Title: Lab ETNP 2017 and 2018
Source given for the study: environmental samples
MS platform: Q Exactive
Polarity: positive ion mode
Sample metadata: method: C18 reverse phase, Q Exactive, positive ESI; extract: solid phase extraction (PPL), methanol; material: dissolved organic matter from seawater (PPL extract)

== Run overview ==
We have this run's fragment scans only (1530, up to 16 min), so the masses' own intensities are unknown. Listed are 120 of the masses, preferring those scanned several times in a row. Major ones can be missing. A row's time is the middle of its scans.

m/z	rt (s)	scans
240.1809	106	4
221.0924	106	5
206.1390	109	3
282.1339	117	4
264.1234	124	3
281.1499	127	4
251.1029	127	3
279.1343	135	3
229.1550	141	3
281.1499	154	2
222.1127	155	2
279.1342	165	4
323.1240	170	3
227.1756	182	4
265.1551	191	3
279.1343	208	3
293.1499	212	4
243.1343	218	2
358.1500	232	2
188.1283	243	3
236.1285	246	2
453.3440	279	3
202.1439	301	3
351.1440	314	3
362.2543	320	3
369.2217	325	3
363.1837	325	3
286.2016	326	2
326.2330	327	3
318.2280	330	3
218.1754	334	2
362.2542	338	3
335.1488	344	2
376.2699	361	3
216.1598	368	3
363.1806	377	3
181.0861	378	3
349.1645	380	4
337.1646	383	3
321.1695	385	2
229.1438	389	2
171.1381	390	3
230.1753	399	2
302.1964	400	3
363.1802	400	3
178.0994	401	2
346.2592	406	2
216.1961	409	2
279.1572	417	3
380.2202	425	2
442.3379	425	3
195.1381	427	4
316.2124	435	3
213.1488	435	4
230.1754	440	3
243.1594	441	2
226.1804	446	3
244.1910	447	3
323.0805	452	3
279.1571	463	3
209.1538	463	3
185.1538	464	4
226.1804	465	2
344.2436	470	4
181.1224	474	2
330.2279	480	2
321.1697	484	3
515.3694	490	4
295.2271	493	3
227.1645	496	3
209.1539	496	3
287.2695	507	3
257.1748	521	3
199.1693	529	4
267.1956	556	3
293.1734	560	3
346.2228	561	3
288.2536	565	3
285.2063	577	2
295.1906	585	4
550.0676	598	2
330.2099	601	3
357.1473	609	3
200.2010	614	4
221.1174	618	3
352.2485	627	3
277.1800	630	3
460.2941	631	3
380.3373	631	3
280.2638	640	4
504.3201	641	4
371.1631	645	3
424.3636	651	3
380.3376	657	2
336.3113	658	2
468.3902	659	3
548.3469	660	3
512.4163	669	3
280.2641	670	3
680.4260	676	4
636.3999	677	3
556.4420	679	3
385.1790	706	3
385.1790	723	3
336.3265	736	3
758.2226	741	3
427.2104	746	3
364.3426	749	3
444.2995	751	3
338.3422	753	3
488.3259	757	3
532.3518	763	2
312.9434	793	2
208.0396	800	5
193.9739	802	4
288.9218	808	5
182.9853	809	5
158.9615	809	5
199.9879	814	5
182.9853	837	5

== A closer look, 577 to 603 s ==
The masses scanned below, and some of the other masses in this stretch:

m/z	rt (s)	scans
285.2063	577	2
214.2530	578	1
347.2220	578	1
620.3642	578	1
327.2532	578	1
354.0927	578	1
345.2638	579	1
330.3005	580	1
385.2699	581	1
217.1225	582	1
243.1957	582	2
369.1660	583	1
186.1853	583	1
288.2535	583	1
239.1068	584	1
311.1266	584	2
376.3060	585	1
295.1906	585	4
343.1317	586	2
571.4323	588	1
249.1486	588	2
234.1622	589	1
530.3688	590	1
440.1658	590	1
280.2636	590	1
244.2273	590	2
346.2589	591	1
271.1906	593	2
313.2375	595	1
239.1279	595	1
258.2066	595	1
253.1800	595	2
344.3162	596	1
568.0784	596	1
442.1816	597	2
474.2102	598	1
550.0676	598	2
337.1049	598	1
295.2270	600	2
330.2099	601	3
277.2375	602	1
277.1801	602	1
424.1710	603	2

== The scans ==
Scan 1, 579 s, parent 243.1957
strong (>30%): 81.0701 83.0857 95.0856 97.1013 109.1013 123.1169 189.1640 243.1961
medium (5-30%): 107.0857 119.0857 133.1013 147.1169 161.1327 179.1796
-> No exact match. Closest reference: Brassylic acid, O=C(O)CCCCCCCCCCCC(=O)O ([M+H-H2O]+ 227.1642), shifted by +16.0313 (+CH4). Ion formula C14H27O3+. Treat the relationship as a lead only.
Peak formulas, by exact mass:
- 81.0701 = C6H9+
- 83.0857 = C6H11+
- 95.0856 = C7H11+
- 97.1013 = C7H13+
- 107.0857 = C8H11+
- 109.1013 = C8H13+
- 119.0857 = C9H11+
- 123.1169 = C9H15+
- 133.1013 = C10H13+
- 147.1169 = C11H15+
- 161.1327 = C12H17+
- 179.1796 = C13H23+
- 189.1640 = C14H21+
- 243.1961 = precursor

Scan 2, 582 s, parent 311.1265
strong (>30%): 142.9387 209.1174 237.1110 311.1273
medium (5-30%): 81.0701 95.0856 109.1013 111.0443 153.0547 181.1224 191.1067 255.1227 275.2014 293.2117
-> Low-mass fragments fit 153.0547 C8H9O3+, 111.0443 C6H7O2+, 109.1013 C8H13+, 95.0856 C7H11+, 81.0701 C6H9+. No confident formula. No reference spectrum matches.

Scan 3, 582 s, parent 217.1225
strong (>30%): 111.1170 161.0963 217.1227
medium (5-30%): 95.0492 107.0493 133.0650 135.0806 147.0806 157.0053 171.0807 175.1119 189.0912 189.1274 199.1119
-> Composition C14H17O2+; not identified further.
Peak formulas, by exact mass:
- 95.0492 = C6H7O+
- 107.0493 = C7H7O+
- 133.0650 = C9H9O+
- 135.0806 = C9H11O+
- 147.0806 = C10H11O+
- 161.0963 = C11H13O+
- 171.0807 = C12H11O+
- 175.1119 = C12H15O+
- 189.0912 = C12H13O2+
- 189.1274 = C13H17O+
- 199.1119 = C14H15O+
- 217.1227 = precursor

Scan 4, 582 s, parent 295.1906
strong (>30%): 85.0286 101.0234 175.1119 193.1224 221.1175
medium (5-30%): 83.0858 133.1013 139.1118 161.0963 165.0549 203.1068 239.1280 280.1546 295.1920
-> Likely formula C17H26O4 ([M+H]+, ion C17H27O4+).
Peak formulas, by exact mass:
- 83.0858 = C6H11+
- 85.0286 = C4H5O2+
- 101.0234 = C4H5O3+
- 133.1013 = C10H13+
- 139.1118 = C9H15O+
- 161.0963 = C11H13O+
- 165.0549 = C9H9O3+
- 175.1119 = C12H15O+
- 193.1224 = C12H17O2+
- 221.1175 = C13H17O3+
- 239.1280 = C13H19O4+
- 295.1920 = precursor

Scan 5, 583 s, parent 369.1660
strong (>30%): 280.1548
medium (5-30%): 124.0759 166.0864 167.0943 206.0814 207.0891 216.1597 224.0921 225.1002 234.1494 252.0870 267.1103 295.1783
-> Tentative formulas, best first: C17H25N2O7+, score 0.73. If C17H25N2O7+: assigned product ions: 280.1548 C15H22NO4+, 252.0870 C12H14NO5+, 234.1494 C14H20NO2+, 224.0921 C11H14NO4+, 216.1597 C11H22NO3+, 206.0814 C11H12NO3+, 166.0864 C9H12NO2+, 124.0759 C7H10NO+. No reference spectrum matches.

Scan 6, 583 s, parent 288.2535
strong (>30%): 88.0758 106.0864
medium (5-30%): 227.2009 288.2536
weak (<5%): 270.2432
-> Lauryl diethanolamide, CCCCCCCCCCCC(=O)N(CCO)CCO or a close isomer (C16H33NO3, [M+H]+). Class: Fatty Acyls.
Candidates for C16H33NO3 [M+H]+, with the chance of each:
- Lauryl diethanolamide, CCCCCCCCCCCC(=O)N(CCO)CCO: 16%
- none of these: 84%
Peak formulas, by exact mass:
- 88.0758 = C4H10NO+
- 106.0864 = C4H12NO2+
- 227.2009 = C14H27O2+
- 288.2536 = precursor

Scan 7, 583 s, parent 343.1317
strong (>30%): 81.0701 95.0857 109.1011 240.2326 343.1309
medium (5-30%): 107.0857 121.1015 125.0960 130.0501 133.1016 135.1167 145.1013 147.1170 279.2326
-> Low-mass fragments fit 147.1170 C11H15+, 145.1013 C11H13+, 135.1167 C10H15+, 133.1016 C10H13+, 130.0501 C5H8NO3+, 125.0960 C8H13O+, 109.1011 C8H13+, 107.0857 C8H11+, 95.0857 C7H11+, 81.0701 C6H9+. No confident formula. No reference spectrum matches.

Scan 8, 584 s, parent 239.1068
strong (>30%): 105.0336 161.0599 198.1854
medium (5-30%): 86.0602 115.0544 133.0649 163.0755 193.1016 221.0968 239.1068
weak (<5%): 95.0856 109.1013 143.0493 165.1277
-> Likely formula C16H14O2 ([M+H]+, ion C16H15O2+).
Candidates for C16H14O2 [M+H]+, with the chance of each:
- 1,2-Dibenzoylethane, O=C(CCC(=O)c1ccccc1)c1ccccc1: 6%
- Cicloprofen, CC(C(=O)O)c1ccc2c(c1)Cc1ccccc1-2: 4%
- none of these: 90%
Peak formulas, by exact mass:
- 105.0336 = C7H5O+
- 115.0544 = C9H7+
- 133.0649 = C9H9O+
- 143.0493 = C10H7O+
- 161.0599 = C10H9O2+
- 163.0755 = C10H11O2+
- 193.1016 = C15H13+
- 221.0968 = C16H13O+
- 239.1068 = precursor

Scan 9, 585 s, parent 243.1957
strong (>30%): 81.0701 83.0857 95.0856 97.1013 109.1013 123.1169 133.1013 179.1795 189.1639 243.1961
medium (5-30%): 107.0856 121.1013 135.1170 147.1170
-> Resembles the [M+H-H2O]+ spectrum of Brassylic acid (O=C(O)CCCCCCCCCCCC(=O)O, m/z 227.1642); the precursor differs by +CH4. That gives C14H27O3+. The formula is firmer than the structure.
Peak formulas, by exact mass:
- 81.0701 = C6H9+
- 83.0857 = C6H11+
- 95.0856 = C7H11+
- 97.1013 = C7H13+
- 107.0856 = C8H11+
- 109.1013 = C8H13+
- 123.1169 = C9H15+
- 133.1013 = C10H13+
- 147.1170 = C11H15+
- 179.1795 = C13H23+
- 189.1639 = C14H21+
- 243.1961 = precursor

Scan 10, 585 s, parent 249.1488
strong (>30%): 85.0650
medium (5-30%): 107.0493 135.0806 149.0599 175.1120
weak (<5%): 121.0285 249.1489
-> Composition C15H21O3+; not identified further.
Peak formulas, by exact mass:
- 85.0650 = C5H9O+
- 107.0493 = C7H7O+
- 135.0806 = C9H11O+
- 149.0599 = C9H9O2+
- 175.1120 = C12H15O+
- 249.1489 = precursor

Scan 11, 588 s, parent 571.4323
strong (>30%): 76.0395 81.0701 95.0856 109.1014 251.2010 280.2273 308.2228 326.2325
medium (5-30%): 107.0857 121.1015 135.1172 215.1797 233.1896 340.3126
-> Likely formula C31H55NO7 ([M+NH4]+, ion C31H59N2O7+). Class: Carboxylic acids and derivatives.
Peak formulas, by exact mass:
- 76.0395 = C2H6NO2+
- 81.0701 = C6H9+
- 95.0856 = C7H11+
- 107.0857 = C8H11+
- 109.1014 = C8H13+
- 135.1172 = C10H15+
- 215.1797 = C16H23+
- 233.1896 = C16H25O+
- 251.2010 = C16H27O2+
- 280.2273 = C17H30NO2+
- 308.2228 = C18H30NO3+
- 326.2325 = C18H32NO4+

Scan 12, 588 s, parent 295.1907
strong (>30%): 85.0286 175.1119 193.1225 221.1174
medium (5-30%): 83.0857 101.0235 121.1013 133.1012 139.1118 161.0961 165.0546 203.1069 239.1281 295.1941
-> Likely formula C17H26O4 ([M+H]+, ion C17H27O4+).
Peak formulas, by exact mass:
- 83.0857 = C6H11+
- 85.0286 = C4H5O2+
- 101.0235 = C4H5O3+
- 133.1012 = C10H13+
- 139.1118 = C9H15O+
- 161.0961 = C11H13O+
- 165.0546 = C9H9O3+
- 175.1119 = C12H15O+
- 193.1225 = C12H17O2+
- 221.1174 = C13H17O3+
- 239.1281 = C13H19O4+
- 295.1941 = precursor

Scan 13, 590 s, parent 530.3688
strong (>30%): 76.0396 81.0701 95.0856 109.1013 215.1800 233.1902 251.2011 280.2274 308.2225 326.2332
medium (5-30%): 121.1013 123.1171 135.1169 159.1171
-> Likely formula C28H51NO8 ([M+H]+, ion C28H52NO8+). Class: Carboxylic acids and derivatives.
Peak formulas, by exact mass:
- 76.0396 = C2H6NO2+
- 81.0701 = C6H9+
- 95.0856 = C7H11+
- 109.1013 = C8H13+
- 123.1171 = C9H15+
- 135.1169 = C10H15+
- 159.1171 = C12H15+
- 215.1800 = C16H23+
- 233.1902 = C16H25O+
- 251.2011 = C16H27O2+
- 280.2274 = C17H30NO2+
- 308.2225 = C18H30NO3+
- 326.2332 = C18H32NO4+

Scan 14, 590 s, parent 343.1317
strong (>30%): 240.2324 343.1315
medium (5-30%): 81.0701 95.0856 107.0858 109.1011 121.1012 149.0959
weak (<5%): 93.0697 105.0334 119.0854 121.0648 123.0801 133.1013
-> Low-mass fragments fit 149.0959 C10H13O+, 133.1013 C10H13+, 123.0801 C8H11O+, 121.0648 C8H9O+, 119.0854 C9H11+, 109.1011 C8H13+, 107.0858 C8H11+, 95.0856 C7H11+, 93.0697 C7H9+, 81.0701 C6H9+. No confident formula. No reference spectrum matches.

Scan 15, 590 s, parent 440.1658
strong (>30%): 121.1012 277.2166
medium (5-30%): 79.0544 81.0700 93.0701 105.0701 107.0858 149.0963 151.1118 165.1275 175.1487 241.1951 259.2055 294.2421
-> Best ion formula, uncertain: C22H31ClNO4S+.
Peak formulas, by exact mass:
- 79.0544 = C6H7+
- 81.0700 = C6H9+
- 93.0701 = C7H9+
- 105.0701 = C8H9+
- 107.0858 = C8H11+
- 149.0963 = C10H13O+
- 151.1118 = C10H15O+
- 165.1275 = C11H17O+
- 175.1487 = C13H19+
- 241.1951 = C18H25+
- 259.2055 = C18H27O+
- 277.2166 = C18H29O2+

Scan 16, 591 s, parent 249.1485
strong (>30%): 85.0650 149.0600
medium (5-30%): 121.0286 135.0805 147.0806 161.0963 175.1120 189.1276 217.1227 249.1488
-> Likely formula C15H20O3 ([M+H]+, ion C15H21O3+).
Candidates for C15H20O3 [M+H]+, with the chance of each:
- 1-(4-ethoxyphenyl)-2-(1-methoxycyclobutyl)ethanone, CCOc1ccc(C(=O)CC2(OC)CCC2)cc1: 6%
- 1-(3-ethoxyphenyl)-2-(1-methoxycyclobutyl)ethanone, CCOc1cccc(C(=O)CC2(OC)CCC2)c1: 5%
- COc1ccc(C(=O)CC2(OC)CCC2)c(C)c1: 5%
- none of these: 84%
Peak formulas, by exact mass:
- 85.0650 = C5H9O+
- 121.0286 = C7H5O2+
- 135.0805 = C9H11O+
- 147.0806 = C10H11O+
- 149.0600 = C9H9O2+
- 161.0963 = C11H13O+
- 175.1120 = C12H15O+
- 189.1276 = C13H17O+
- 217.1227 = C14H17O2+
- 249.1488 = precursor

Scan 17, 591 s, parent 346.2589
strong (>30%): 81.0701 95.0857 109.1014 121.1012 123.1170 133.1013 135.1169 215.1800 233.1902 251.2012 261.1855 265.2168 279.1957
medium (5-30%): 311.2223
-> Likely formula C18H32O5 ([M+NH4]+, ion C18H36NO5+).
Peak formulas, by exact mass:
- 81.0701 = C6H9+
- 95.0857 = C7H11+
- 109.1014 = C8H13+
- 123.1170 = C9H15+
- 133.1013 = C10H13+
- 135.1169 = C10H15+
- 215.1800 = C16H23+
- 233.1902 = C16H25O+
- 251.2012 = C16H27O2+
- 261.1855 = C17H25O2+
- 265.2168 = C17H29O2+
- 279.1957 = C17H27O3+
- 311.2223 = C18H31O4+

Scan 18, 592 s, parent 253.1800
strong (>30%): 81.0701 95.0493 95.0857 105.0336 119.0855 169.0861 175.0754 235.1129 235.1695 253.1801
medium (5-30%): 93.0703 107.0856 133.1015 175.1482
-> Composition C15H25O3+; not identified further.
Peak formulas, by exact mass:
- 81.0701 = C6H9+
- 93.0703 = C7H9+
- 95.0493 = C6H7O+
- 95.0857 = C7H11+
- 105.0336 = C7H5O+
- 107.0856 = C8H11+
- 119.0855 = C9H11+
- 133.1015 = C10H13+
- 169.0861 = C9H13O3+
- 175.1482 = C13H19+
- 235.1695 = C15H23O2+
- 253.1801 = precursor

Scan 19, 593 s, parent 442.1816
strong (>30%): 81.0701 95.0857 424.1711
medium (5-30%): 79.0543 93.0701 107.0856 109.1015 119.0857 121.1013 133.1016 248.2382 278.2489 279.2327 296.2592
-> Losses from the precursor: H2O to 424.1711. Low-mass fragments fit 133.1016 C10H13+, 119.0857 C9H11+, 109.1015 C8H13+, 107.0856 C8H11+, 95.0857 C7H11+, 93.0701 C7H9+, 81.0701 C6H9+, 79.0543 C6H7+. Tentative formulas, best first: C21H33NO5PS+, score 0.14. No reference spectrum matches.

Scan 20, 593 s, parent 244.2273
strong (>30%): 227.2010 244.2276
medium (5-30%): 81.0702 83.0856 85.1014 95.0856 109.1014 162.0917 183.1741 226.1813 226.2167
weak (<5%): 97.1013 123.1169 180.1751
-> Tentatively N-lauroylethanolamine, CCCCCCCCCCCC(=O)NCCO or a related isomer (C14H29NO2, [M+H]+). Class: Organonitrogen compounds.
Peak formulas, by exact mass:
- 81.0702 = C6H9+
- 83.0856 = C6H11+
- 85.1014 = C6H13+
- 95.0856 = C7H11+
- 109.1014 = C8H13+
- 183.1741 = C12H23O+
- 226.2167 = C14H28NO+
- 227.2010 = C14H27O2+
- 244.2276 = precursor

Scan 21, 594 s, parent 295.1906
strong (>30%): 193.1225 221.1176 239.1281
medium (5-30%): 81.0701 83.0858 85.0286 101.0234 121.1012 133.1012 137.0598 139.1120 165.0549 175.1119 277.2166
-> Composition C17H27O4+; not identified further.
Peak formulas, by exact mass:
- 81.0701 = C6H9+
- 83.0858 = C6H11+
- 85.0286 = C4H5O2+
- 101.0234 = C4H5O3+
- 133.1012 = C10H13+
- 137.0598 = C8H9O2+
- 139.1120 = C9H15O+
- 165.0549 = C9H9O3+
- 175.1119 = C12H15O+
- 193.1225 = C12H17O2+
- 221.1176 = C13H17O3+
- 239.1281 = C13H19O4+

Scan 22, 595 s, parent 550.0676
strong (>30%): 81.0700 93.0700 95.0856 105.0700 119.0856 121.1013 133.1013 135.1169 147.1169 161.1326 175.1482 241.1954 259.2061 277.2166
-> Low-mass fragments fit 161.1326 C12H17+, 147.1169 C11H15+, 135.1169 C10H15+, 133.1013 C10H13+, 119.0856 C9H11+, 105.0700 C8H9+, 95.0856 C7H11+, 93.0700 C7H9+, 81.0700 C6H9+. No confident formula. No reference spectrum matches.

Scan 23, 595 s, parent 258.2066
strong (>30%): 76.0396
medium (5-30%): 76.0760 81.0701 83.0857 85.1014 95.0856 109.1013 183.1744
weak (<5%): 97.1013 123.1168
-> Level 3: C14H27NO3 | [M+H]+ | N-Lauroylglycine or isomer | CCCCCCCCCCCC(=O)NCC(=O)O Chain, branch and double-bond positions are not determined. Class: Organic acids and derivatives / Carboxylic acids and derivatives.
Peak formulas, by exact mass:
- 76.0396 = C2H6NO2+
- 81.0701 = C6H9+
- 83.0857 = C6H11+
- 85.1014 = C6H13+
- 95.0856 = C7H11+
- 97.1013 = C7H13+
- 109.1013 = C8H13+
- 123.1168 = C9H15+
- 183.1744 = C12H23O+

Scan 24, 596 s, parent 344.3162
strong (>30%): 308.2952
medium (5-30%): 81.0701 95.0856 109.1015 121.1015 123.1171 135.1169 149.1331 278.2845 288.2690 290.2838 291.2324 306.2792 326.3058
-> Likely formula C20H41NO3 ([M+H]+, ion C20H42NO3+).
Peak formulas, by exact mass:
- 81.0701 = C6H9+
- 95.0856 = C7H11+
- 109.1015 = C8H13+
- 123.1171 = C9H15+
- 135.1169 = C10H15+
- 149.1331 = C11H17+
- 278.2845 = C19H36N+
- 290.2838 = C20H36N+
- 308.2952 = C20H38NO+
- 326.3058 = C20H40NO2+

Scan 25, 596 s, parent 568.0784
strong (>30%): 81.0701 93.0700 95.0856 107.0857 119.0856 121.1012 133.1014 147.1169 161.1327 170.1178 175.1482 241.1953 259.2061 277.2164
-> Low-mass fragments fit 170.1178 C9H16NO2+, 161.1327 C12H17+, 147.1169 C11H15+, 133.1014 C10H13+, 119.0856 C9H11+, 107.0857 C8H11+, 95.0856 C7H11+, 93.0700 C7H9+, 81.0701 C6H9+. No confident formula. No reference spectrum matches.

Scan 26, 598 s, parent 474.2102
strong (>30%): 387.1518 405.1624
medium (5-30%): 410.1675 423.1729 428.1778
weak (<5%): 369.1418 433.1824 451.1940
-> Tentative formulas, best first: C18H37NO11P+, score 0.17. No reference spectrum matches.

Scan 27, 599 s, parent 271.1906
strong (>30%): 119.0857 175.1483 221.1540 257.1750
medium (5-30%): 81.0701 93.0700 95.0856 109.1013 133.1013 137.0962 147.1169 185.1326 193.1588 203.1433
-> Tentatively the lipid FA 14:2;O2 methyl ester (C15H26O4, [M+H]+).
Peak formulas, by exact mass:
- 81.0701 = C6H9+
- 93.0700 = C7H9+
- 95.0856 = C7H11+
- 109.1013 = C8H13+
- 119.0857 = C9H11+
- 133.1013 = C10H13+
- 137.0962 = C9H13O+
- 147.1169 = C11H15+
- 175.1483 = C13H19+
- 185.1326 = C14H17+
- 193.1588 = C13H21O+
- 203.1433 = C14H19O+
- 221.1540 = C14H21O2+
- 257.1750 = C14H25O4+

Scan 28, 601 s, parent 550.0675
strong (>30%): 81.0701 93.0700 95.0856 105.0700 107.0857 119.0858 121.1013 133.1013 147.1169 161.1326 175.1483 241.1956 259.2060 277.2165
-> Low-mass fragments fit 161.1326 C12H17+, 147.1169 C11H15+, 133.1013 C10H13+, 119.0858 C9H11+, 107.0857 C8H11+, 105.0700 C8H9+, 95.0856 C7H11+, 93.0700 C7H9+, 81.0701 C6H9+. No confident formula. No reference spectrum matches.

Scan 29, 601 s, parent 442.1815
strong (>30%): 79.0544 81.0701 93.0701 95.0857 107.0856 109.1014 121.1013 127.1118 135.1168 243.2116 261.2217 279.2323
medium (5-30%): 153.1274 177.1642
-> Low-mass fragments fit 153.1274 C10H17O+, 135.1168 C10H15+, 127.1118 C8H15O+, 109.1014 C8H13+, 107.0856 C8H11+, 95.0857 C7H11+, 93.0701 C7H9+, 81.0701 C6H9+, 79.0544 C6H7+. No confident formula. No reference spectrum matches.

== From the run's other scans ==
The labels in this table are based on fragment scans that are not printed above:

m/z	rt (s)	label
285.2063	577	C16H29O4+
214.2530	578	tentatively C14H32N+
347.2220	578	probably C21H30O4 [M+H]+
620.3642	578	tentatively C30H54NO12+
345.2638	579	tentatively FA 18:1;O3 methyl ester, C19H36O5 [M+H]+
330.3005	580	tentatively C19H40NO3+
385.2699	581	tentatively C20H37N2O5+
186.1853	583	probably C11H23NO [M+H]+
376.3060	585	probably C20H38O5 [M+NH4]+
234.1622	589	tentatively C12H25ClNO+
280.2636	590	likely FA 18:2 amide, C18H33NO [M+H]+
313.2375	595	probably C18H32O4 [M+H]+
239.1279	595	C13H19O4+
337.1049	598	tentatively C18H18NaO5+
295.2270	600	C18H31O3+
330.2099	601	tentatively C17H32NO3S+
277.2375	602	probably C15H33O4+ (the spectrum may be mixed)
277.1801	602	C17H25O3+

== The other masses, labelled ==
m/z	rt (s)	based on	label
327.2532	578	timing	probably [M+H-H2O]+ of the molecule that gives 345.2638 (tentatively FA 18:1;O3 methyl ester)
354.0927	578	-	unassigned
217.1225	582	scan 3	C14H17O2+
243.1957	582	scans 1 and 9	C14H27O3+
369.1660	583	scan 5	unassigned
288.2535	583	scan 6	Lauryl diethanolamide or an isomer, C16H33NO3 [M+H]+, usually a lab contaminant
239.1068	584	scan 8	probably C16H14O2 [M+H]+
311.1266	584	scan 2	unassigned
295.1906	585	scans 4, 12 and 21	probably C17H26O4 [M+H]+
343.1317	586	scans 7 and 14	unassigned
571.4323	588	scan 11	probably C31H55NO7 [M+NH4]+
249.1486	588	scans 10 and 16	probably C15H20O3 [M+H]+
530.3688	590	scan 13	probably C28H51NO8 [M+H]+
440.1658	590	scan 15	tentatively C22H31ClNO4S+
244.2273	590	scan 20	tentatively N-lauroylethanolamine or an isomer, C14H29NO2 [M+H]+
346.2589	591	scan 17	probably C18H32O5 [M+NH4]+
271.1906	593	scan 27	tentatively FA 14:2;O2 methyl ester, C15H26O4 [M+H]+
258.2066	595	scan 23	tentatively N-Lauroylglycine or an isomer, C14H27NO3 [M+H]+
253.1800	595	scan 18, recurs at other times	C15H25O3+ (perhaps background, or a peak's tail)
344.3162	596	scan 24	probably C20H41NO3 [M+H]+
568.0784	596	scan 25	unassigned
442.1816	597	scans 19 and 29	unassigned
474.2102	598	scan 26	unassigned
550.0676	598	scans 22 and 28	unassigned
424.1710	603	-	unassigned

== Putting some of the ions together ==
- At 579 s, 2 masses probably come from one molecule, tentatively FA 18:1;O3 methyl ester (C19H36O5): 345.2638 [M+H]+ and 327.2532 [M+H-H2O]+.